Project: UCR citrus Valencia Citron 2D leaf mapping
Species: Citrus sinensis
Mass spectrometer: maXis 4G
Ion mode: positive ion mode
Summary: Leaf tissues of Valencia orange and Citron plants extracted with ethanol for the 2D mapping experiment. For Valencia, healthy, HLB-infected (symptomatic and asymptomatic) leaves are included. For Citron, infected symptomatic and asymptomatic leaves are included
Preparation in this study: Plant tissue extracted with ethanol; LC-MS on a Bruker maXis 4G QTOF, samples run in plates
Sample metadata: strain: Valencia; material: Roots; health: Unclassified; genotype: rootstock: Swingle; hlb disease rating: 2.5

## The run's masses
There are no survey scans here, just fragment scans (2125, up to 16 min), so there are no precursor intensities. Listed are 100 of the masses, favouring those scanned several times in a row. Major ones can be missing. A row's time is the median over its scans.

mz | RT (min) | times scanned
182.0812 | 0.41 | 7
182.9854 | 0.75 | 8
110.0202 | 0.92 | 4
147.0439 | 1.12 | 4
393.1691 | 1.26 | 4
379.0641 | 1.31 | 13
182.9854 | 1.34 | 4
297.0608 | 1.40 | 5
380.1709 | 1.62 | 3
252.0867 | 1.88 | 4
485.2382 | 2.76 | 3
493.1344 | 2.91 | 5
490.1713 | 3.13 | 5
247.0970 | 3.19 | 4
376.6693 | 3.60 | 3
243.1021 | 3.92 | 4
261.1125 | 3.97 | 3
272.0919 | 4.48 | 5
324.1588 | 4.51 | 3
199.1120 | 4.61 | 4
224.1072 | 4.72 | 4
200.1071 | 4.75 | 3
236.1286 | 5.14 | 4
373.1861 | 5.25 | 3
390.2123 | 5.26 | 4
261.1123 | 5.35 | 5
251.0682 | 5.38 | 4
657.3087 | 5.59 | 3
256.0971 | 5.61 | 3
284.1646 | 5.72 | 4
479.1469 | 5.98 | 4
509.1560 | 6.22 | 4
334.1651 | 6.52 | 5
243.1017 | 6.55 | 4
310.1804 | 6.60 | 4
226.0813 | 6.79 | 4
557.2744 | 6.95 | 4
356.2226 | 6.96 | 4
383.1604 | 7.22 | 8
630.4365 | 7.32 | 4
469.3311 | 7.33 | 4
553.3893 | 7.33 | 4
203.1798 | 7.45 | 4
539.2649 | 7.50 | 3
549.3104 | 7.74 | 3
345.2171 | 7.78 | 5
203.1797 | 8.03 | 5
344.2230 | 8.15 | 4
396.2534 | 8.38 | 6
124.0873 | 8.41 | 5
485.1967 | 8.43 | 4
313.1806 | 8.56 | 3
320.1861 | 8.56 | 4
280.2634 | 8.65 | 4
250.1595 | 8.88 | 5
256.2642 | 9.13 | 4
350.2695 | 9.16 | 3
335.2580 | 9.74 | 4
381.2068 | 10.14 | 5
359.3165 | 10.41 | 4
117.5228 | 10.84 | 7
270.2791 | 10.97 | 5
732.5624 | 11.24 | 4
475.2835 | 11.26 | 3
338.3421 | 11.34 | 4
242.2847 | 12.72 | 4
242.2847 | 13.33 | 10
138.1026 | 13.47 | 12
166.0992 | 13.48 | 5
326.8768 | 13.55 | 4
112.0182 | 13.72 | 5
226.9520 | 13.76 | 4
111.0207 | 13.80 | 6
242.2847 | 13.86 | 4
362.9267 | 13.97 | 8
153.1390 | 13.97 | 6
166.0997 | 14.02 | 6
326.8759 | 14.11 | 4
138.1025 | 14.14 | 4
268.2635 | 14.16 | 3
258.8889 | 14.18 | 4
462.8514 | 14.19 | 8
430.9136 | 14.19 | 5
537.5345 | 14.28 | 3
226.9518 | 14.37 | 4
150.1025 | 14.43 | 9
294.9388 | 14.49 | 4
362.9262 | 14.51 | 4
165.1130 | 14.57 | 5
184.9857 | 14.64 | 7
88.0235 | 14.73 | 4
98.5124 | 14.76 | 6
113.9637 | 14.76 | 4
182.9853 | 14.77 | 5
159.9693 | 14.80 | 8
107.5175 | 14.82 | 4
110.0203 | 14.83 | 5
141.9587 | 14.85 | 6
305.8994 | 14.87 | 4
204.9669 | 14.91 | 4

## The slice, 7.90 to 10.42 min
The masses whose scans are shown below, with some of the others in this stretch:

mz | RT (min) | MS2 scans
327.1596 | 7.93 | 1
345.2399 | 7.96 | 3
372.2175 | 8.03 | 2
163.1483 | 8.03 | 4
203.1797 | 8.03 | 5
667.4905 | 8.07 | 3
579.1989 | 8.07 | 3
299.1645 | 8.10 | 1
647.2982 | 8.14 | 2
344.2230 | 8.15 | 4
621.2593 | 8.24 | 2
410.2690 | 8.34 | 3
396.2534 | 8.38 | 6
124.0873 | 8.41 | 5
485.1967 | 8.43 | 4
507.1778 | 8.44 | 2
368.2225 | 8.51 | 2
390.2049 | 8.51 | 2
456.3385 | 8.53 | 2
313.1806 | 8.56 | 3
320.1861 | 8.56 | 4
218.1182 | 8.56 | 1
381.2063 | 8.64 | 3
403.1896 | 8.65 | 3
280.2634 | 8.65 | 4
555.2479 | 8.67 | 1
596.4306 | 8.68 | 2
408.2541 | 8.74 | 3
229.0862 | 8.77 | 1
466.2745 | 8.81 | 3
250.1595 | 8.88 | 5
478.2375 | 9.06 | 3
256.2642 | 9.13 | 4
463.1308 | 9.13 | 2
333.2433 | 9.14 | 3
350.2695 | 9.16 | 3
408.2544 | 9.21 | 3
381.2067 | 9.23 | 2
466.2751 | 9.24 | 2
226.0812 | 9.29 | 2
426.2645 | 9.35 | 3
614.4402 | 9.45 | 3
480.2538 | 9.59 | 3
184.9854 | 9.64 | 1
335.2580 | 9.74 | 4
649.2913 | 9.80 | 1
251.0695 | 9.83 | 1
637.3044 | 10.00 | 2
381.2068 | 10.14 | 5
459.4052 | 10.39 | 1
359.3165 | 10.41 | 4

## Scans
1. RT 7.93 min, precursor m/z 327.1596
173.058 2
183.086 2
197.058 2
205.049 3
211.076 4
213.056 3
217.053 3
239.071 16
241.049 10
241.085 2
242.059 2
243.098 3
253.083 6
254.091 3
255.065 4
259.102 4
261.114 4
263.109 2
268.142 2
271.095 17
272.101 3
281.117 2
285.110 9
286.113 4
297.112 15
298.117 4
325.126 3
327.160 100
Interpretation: Likely formula C20H22O4 ([M+H]+, ion C20H23O4+). Confidence 0.94.
Possible structures for C20H22O4 [M+H]+ (probability):
  Dentatin, C=CC(C)(C)c1c2c(c(OC)c3ccc(=O)oc13)C=CC(C)(C)O2: 0.16
  C=CC(C)(C)c1c(OC)c2c(c3ccc(=O)oc13)OC(C)(C)C=C2: 0.16
  not listed: 0.68
Peak formulas, by exact mass:
  205.049 C11H9O4+ loss of C9H14
  211.076 C14H11O2+ loss of C6H12O2
  213.056 C13H9O3+ loss of C7H14O
  239.071 C15H11O3+ loss of C5H12O
  241.049 C14H9O4+ loss of C6H14
  241.085 C15H13O3+ loss of C5H10O
  255.065 C15H11O4+ loss of C5H12
  261.114 C15H17O4+ loss of C5H6
  263.109 C18H15O2+
  271.095 C16H15O4+ loss of C4H8
  281.117 C18H17O3+ loss of C2H6O
  285.110 C17H17O4+ loss of C3H6
  297.112 C18H17O4+ loss of C2H6
  327.160 C20H23O4+ (precursor)

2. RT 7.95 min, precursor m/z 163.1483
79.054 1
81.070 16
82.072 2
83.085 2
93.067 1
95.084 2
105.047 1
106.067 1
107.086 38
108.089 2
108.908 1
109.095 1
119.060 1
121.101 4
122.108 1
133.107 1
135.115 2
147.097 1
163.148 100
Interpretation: Ion formula C12H19+; adduct and structure open. Confidence 1.00.
Peak formulas, by exact mass:
  81.070 C6H9+ loss of C6H10
  83.085 C6H11+ loss of C6H8
  107.086 C8H11+ loss of C4H8
  121.101 C9H13+ loss of C3H6
  163.148 C12H19+ (precursor)

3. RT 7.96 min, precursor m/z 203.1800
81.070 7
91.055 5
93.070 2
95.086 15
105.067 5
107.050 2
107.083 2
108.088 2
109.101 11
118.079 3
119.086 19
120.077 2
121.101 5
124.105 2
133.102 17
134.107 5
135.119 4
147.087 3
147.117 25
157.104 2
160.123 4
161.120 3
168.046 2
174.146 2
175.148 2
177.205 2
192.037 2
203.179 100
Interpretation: Ion formula C15H23+; adduct and structure open. Confidence 1.00.
Peak formulas, by exact mass:
  81.070 C6H9+ loss of C9H14
  91.055 C7H7+ loss of C8H16
  93.070 C7H9+ loss of C8H14
  95.086 C7H11+ loss of C8H12
  109.101 C8H13+ loss of C7H10
  119.086 C9H11+ loss of C6H12
  121.101 C9H13+ loss of C6H10
  133.102 C10H13+ loss of C5H10
  147.117 C11H15+ loss of C4H8
  175.148 C13H19+ loss of C2H4
  203.179 C15H23+ (precursor)

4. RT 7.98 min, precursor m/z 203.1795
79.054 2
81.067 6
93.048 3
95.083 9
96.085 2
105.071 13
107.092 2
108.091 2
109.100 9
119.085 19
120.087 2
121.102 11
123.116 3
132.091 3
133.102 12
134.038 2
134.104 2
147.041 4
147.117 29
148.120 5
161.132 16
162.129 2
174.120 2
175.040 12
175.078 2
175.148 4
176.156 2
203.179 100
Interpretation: Ion formula C15H23+; adduct and structure open. Confidence 1.00.
Peak formulas, by exact mass:
  79.054 C6H7+ loss of C9H16
  105.071 C8H9+ loss of C7H14
  109.100 C8H13+ loss of C7H10
  119.085 C9H11+ loss of C6H12
  121.102 C9H13+ loss of C6H10
  123.116 C9H15+ loss of C6H8
  133.102 C10H13+ loss of C5H10
  147.117 C11H15+ loss of C4H8
  161.132 C12H17+ loss of C3H6
  175.148 C13H19+ loss of C2H4
  203.179 C15H23+ (precursor)

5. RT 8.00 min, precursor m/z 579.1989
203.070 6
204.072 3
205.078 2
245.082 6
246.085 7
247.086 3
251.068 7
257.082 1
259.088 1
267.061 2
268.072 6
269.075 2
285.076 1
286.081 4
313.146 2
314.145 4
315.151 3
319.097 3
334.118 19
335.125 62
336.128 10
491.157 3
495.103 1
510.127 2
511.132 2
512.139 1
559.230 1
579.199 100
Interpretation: Likely formula C33H32O8 ([M+Na]+, ion C33H32NaO8+). Confidence 0.93.
Possible structures for C33H32O8 [M+Na]+ (probability):
  C=CC(C)(C)c1c2c(c(OC3c4c(ccc5ccc(=O)oc45)OC(C)(C)C3O)c3ccc(=O)oc13)C=CC(C)(C)O2: 0.09
  C=CC(C)(C)c1c2c(cc3ccc(=O)oc13)C(OC1c3c(ccc4ccc(=O)oc34)OC(C)(C)C1O)=CC(C)(C)O2: 0.03
  not listed: 0.88
Peak formulas, by exact mass:
  245.082 C14H13O4+
  251.068 C14H12NaO3+
  579.199 C33H32NaO8+ (precursor)

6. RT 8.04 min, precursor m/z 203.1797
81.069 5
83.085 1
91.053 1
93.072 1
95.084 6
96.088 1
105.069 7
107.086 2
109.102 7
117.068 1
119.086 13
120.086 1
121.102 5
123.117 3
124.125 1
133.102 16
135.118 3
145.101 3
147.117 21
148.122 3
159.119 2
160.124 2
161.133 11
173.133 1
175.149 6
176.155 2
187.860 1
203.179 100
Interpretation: Ion formula C15H23+; adduct and structure open. Confidence 1.00.
Peak formulas, by exact mass:
  81.069 C6H9+ loss of C9H14
  83.085 C6H11+ loss of C9H12
  91.053 C7H7+ loss of C8H16
  95.084 C7H11+ loss of C8H12
  105.069 C8H9+ loss of C7H14
  107.086 C8H11+ loss of C7H12
  109.102 C8H13+ loss of C7H10
  119.086 C9H11+ loss of C6H12
  121.102 C9H13+ loss of C6H10
  123.117 C9H15+ loss of C6H8
  133.102 C10H13+ loss of C5H10
  135.118 C10H15+ loss of C5H8
  145.101 C11H13+ loss of C4H10
  147.117 C11H15+ loss of C4H8
  161.133 C12H17+ loss of C3H6
  173.133 C13H17+ loss of C2H6
  175.149 C13H19+ loss of C2H4
  203.179 C15H23+ (precursor)

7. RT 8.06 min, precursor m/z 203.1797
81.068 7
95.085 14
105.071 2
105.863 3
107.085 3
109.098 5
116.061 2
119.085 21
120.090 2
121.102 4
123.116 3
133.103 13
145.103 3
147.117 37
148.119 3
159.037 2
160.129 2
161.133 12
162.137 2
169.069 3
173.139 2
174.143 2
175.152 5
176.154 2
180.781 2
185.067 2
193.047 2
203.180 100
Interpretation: Ion formula C15H23+; adduct and structure open. Confidence 1.00.
Peak formulas, by exact mass:
  95.085 C7H11+ loss of C8H12
  105.071 C8H9+ loss of C7H14
  107.085 C8H11+ loss of C7H12
  119.085 C9H11+ loss of C6H12
  121.102 C9H13+ loss of C6H10
  123.116 C9H15+ loss of C6H8
  133.103 C10H13+ loss of C5H10
  145.103 C11H13+ loss of C4H10
  147.117 C11H15+ loss of C4H8
  161.133 C12H17+ loss of C3H6
  203.180 C15H23+ (precursor)

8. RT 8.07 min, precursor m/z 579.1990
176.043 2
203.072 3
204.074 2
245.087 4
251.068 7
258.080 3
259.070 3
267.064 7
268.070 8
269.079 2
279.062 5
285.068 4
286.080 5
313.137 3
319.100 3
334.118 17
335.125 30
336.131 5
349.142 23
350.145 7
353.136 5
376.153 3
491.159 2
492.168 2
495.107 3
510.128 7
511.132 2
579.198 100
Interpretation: Likely formula C33H32O8 ([M+Na]+, ion C33H32NaO8+). Confidence 0.93.
Possible structures for C33H32O8 [M+Na]+ (probability):
  C=CC(C)(C)c1c2c(c(OC3c4c(ccc5ccc(=O)oc45)OC(C)(C)C3O)c3ccc(=O)oc13)C=CC(C)(C)O2: 0.09
  C=CC(C)(C)c1c2c(cc3ccc(=O)oc13)C(OC1c3c(ccc4ccc(=O)oc34)OC(C)(C)C1O)=CC(C)(C)O2: 0.03
  not listed: 0.88
Peak formulas, by exact mass:
  203.072 C12H11O3+
  251.068 C14H12NaO3+
  279.062 C15H12NaO4+
  335.125 C19H20NaO4+
  495.107 C27H20NaO8+ loss of C6H12
  579.198 C33H32NaO8+ (precursor)

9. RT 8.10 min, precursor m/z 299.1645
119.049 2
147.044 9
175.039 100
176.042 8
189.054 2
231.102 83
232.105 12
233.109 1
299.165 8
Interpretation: Ion formula C19H23O3+; adduct and structure open. Confidence 1.00. Likely class: Coumarins and derivatives.
Peak formulas, by exact mass:
  147.044 C9H7O2+ loss of C10H16O
  175.039 C10H7O3+ loss of C9H16
  231.102 C14H15O3+ loss of C5H8
  299.165 C19H23O3+ (precursor)

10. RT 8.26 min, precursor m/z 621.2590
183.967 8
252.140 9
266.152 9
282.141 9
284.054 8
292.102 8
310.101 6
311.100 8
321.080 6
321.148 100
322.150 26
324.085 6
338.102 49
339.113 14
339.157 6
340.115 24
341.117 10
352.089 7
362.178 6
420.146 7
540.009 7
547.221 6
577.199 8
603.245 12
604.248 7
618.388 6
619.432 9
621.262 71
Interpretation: Formula candidates: C37H37N2O7+, score 0.57; C29H41N4O9S+, score 0.08. Top candidate: [M+H]+ of C37H36N2O7. If C37H37N2O7+: peaks explained: 603.245 C37H35N2O6+, 577.199 C34H29N2O7+, 547.221 C34H31N2O5+, 420.146 C24H22NO6+, 362.178 C23H24NO3+, 339.113 C22H15N2O2+, 338.102 C19H16NO5+, 324.085 C18H14NO5+, 284.054 C15H10NO5+, 252.140 C17H18NO+. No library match.

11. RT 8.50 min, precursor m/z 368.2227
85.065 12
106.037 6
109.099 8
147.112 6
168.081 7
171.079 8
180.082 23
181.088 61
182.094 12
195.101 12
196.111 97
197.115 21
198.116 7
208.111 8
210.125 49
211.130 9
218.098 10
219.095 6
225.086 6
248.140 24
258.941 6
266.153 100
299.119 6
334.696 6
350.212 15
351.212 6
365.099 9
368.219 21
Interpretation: Ion formula C23H30NO3+; adduct and structure open. Confidence 0.99.
Peak formulas, by exact mass:
  85.065 C5H9O+
  168.081 C12H10N+
  171.079 C12H11O+ loss of C11H19NO2
  180.082 C13H10N+ loss of C10H20O3
  181.088 C10H13O3+ loss of C13H17N
  195.101 C11H15O3+ loss of C12H15N
  196.111 C14H14N+ loss of C9H16O3
  208.111 C15H14N+ loss of C8H16O3
  266.153 C18H20NO+ loss of C5H10O2
  350.212 C23H28NO2+ loss of H2O
  368.219 C23H30NO3+ (precursor)

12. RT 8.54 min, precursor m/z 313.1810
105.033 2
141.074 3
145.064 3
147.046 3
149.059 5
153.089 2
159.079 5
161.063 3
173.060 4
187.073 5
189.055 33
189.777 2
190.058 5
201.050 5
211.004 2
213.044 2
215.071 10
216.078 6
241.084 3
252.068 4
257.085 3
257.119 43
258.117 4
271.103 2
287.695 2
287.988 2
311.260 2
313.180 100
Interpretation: Likely formula C20H24O3 ([M+H]+, ion C20H25O3+). Confidence 0.91.
Peak formulas, by exact mass:
  105.033 C7H5O+
  145.064 C10H9O+ loss of C10H16O2
  149.059 C9H9O2+ loss of C11H16O
  159.079 C11H11O+ loss of C9H14O2
  173.060 C11H9O2+ loss of C9H16O
  189.055 C11H9O3+ loss of C9H16
  215.071 C13H11O3+ loss of C7H14
  257.119 C16H17O3+ loss of C4H8
  313.180 C20H25O3+ (precursor)

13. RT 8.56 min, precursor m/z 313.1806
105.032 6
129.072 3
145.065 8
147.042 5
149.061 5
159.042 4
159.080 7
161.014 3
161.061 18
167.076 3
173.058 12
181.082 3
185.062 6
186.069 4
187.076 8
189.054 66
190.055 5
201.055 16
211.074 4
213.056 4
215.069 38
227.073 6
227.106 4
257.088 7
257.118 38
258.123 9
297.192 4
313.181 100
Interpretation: Likely formula C20H24O3 ([M+H]+, ion C20H25O3+). Confidence 0.92.
Peak formulas, by exact mass:
  145.065 C10H9O+ loss of C10H16O2
  149.061 C9H9O2+ loss of C11H16O
  159.080 C11H11O+ loss of C9H14O2
  161.061 C10H9O2+ loss of C10H16O
  187.076 C12H11O2+ loss of C8H14O
  189.054 C11H9O3+ loss of C9H16
  201.055 C12H9O3+ loss of C8H16
  211.074 C14H11O2+ loss of C6H14O
  213.056 C13H9O3+ loss of C7H16
  215.069 C13H11O3+ loss of C7H14
  227.106 C15H15O2+ loss of C5H10O
  257.118 C16H17O3+ loss of C4H8
  313.181 C20H25O3+ (precursor)

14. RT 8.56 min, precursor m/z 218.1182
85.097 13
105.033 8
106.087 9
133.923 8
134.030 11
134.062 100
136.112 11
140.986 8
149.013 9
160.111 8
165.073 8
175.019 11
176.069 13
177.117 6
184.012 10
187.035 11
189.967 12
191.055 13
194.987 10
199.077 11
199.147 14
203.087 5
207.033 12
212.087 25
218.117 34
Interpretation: Ion formula probably C13H16NO2+.

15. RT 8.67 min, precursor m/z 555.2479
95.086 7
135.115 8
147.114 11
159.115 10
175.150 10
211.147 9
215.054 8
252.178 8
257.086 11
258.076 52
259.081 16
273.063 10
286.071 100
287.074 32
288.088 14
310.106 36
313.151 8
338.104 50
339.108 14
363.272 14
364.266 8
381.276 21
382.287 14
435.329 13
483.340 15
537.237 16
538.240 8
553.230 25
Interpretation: Losses from the precursor: H2O to 537.237. Fragments with one fitting formula: 95.086 C7H11+. Formula candidates: C25H39N4O8S+, score 0.15. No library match.

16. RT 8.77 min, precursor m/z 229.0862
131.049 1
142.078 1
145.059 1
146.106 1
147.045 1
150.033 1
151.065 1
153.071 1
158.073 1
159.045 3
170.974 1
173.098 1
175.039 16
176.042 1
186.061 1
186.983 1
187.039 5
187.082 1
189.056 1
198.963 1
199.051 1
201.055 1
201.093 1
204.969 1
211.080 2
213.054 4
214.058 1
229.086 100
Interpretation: Likely formula C14H12O3 ([M+H]+, ion C14H13O3+). Confidence 0.94.
Possible structures for C14H12O3 [M+H]+ (probability):
  Seselin, CC1(C)C=Cc2c(ccc3ccc(=O)oc23)O1: 0.09
  Xanthyletin, CC1(C)C=Cc2cc3ccc(=O)oc3cc2O1: 0.09
  not listed: 0.82
Peak formulas, by exact mass:
  131.049 C9H7O+ loss of C5H6O2
  147.045 C9H7O2+ loss of C5H6O
  159.045 C10H7O2+ loss of C4H6O
  173.098 C12H13O+ loss of C2O2
  175.039 C10H7O3+ loss of C4H6
  187.039 C11H7O3+ loss of C3H6
  189.056 C11H9O3+ loss of C3H4
  201.055 C12H9O3+ loss of C2H4
  213.054 C13H9O3+ loss of CH4
  229.086 C14H13O3+ (precursor)

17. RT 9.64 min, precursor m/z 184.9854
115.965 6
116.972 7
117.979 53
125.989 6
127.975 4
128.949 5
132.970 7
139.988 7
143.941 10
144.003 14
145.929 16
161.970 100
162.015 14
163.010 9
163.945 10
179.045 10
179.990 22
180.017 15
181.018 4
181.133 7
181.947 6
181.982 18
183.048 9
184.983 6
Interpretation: Likely inorganic or metal-containing ion. A better scan would help confirm this. Confidence 0.78.

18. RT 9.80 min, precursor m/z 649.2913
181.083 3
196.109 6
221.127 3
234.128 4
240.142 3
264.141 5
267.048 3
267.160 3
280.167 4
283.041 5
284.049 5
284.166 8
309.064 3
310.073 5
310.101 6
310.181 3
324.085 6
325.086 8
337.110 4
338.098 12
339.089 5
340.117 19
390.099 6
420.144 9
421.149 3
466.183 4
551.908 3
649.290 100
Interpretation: No confident formula. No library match.

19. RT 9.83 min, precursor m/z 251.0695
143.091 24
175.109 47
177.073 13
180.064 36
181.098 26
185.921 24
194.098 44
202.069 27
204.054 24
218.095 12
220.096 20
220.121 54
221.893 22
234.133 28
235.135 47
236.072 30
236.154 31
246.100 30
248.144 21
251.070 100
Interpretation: Ion formula probably C14H12NaO3+. This ion alone may not settle the call.

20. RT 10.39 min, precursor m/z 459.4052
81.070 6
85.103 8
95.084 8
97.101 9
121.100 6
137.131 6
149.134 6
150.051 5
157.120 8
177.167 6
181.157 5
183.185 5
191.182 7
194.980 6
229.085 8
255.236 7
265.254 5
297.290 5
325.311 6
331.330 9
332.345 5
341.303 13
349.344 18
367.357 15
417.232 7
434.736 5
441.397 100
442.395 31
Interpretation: Ion formula probably C27H55O5+. Confidence 0.62.
Peak formulas, by exact mass:
  81.070 C6H9+
  95.084 C7H11+
  97.101 C7H13+
  149.134 C11H17+
  325.311 C21H41O2+ loss of C6H14O3
  341.303 C21H41O3+ loss of C6H14O2
  349.344 C24H45O+
  367.357 C24H47O2+ loss of C3H8O3
  441.397 C27H53O4+ loss of H2O

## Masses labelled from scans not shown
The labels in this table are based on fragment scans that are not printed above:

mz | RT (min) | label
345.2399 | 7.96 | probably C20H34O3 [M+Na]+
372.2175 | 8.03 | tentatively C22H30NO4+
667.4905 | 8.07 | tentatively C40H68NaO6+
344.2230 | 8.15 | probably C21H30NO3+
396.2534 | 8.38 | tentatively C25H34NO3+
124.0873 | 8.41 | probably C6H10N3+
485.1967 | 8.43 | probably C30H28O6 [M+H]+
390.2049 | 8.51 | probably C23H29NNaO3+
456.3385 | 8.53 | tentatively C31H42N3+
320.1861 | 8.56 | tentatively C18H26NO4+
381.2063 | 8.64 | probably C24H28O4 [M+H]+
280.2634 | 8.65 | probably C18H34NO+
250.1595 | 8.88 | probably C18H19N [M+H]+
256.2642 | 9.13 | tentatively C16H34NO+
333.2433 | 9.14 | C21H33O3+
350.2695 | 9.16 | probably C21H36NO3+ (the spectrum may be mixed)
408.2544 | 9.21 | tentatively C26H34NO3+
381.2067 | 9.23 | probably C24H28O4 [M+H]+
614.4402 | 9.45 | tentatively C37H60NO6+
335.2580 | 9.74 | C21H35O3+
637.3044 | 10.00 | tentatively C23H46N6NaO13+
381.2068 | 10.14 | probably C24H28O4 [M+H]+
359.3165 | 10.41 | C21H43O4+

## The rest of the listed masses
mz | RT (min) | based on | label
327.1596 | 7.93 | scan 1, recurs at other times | probably C20H22O4 [M+H]+ (perhaps background, or a peak's tail)
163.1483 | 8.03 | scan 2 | C12H19+
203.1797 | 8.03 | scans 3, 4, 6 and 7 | C15H23+
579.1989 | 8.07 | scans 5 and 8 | probably C33H32O8 [M+Na]+
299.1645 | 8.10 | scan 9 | C19H23O3+
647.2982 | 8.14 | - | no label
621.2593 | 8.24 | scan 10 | no label
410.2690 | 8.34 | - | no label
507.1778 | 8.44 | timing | probably [M+Na]+ of the molecule that gives 485.1967 (C30H28O6)
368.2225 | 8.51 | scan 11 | C23H30NO3+
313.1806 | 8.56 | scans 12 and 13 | probably C20H24O3 [M+H]+
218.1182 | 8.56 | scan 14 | tentatively C13H16NO2+
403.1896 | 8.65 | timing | probably [M+Na]+ of the molecule that gives 381.2063 (C24H28O4)
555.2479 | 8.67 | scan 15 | no label
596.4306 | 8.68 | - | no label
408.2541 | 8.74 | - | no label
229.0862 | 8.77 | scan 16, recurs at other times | probably C14H12O3 [M+H]+ (perhaps background, or a peak's tail)
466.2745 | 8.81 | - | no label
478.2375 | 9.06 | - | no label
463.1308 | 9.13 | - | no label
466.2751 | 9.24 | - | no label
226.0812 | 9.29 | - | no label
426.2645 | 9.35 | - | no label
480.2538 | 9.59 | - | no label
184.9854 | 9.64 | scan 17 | probably an inorganic or metal-containing ion
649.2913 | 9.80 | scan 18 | no label
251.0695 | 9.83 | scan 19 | tentatively C14H12NaO3+
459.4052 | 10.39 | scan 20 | tentatively C27H55O5+

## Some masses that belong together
- At 8.43 min, 2 masses probably come from one molecule, C30H28O6: 485.1967 [M+H]+ and 507.1778 [M+Na]+.
- At 8.64 min, 2 masses probably come from one molecule, C24H28O4: 381.2063 [M+H]+ and 403.1896 [M+Na]+.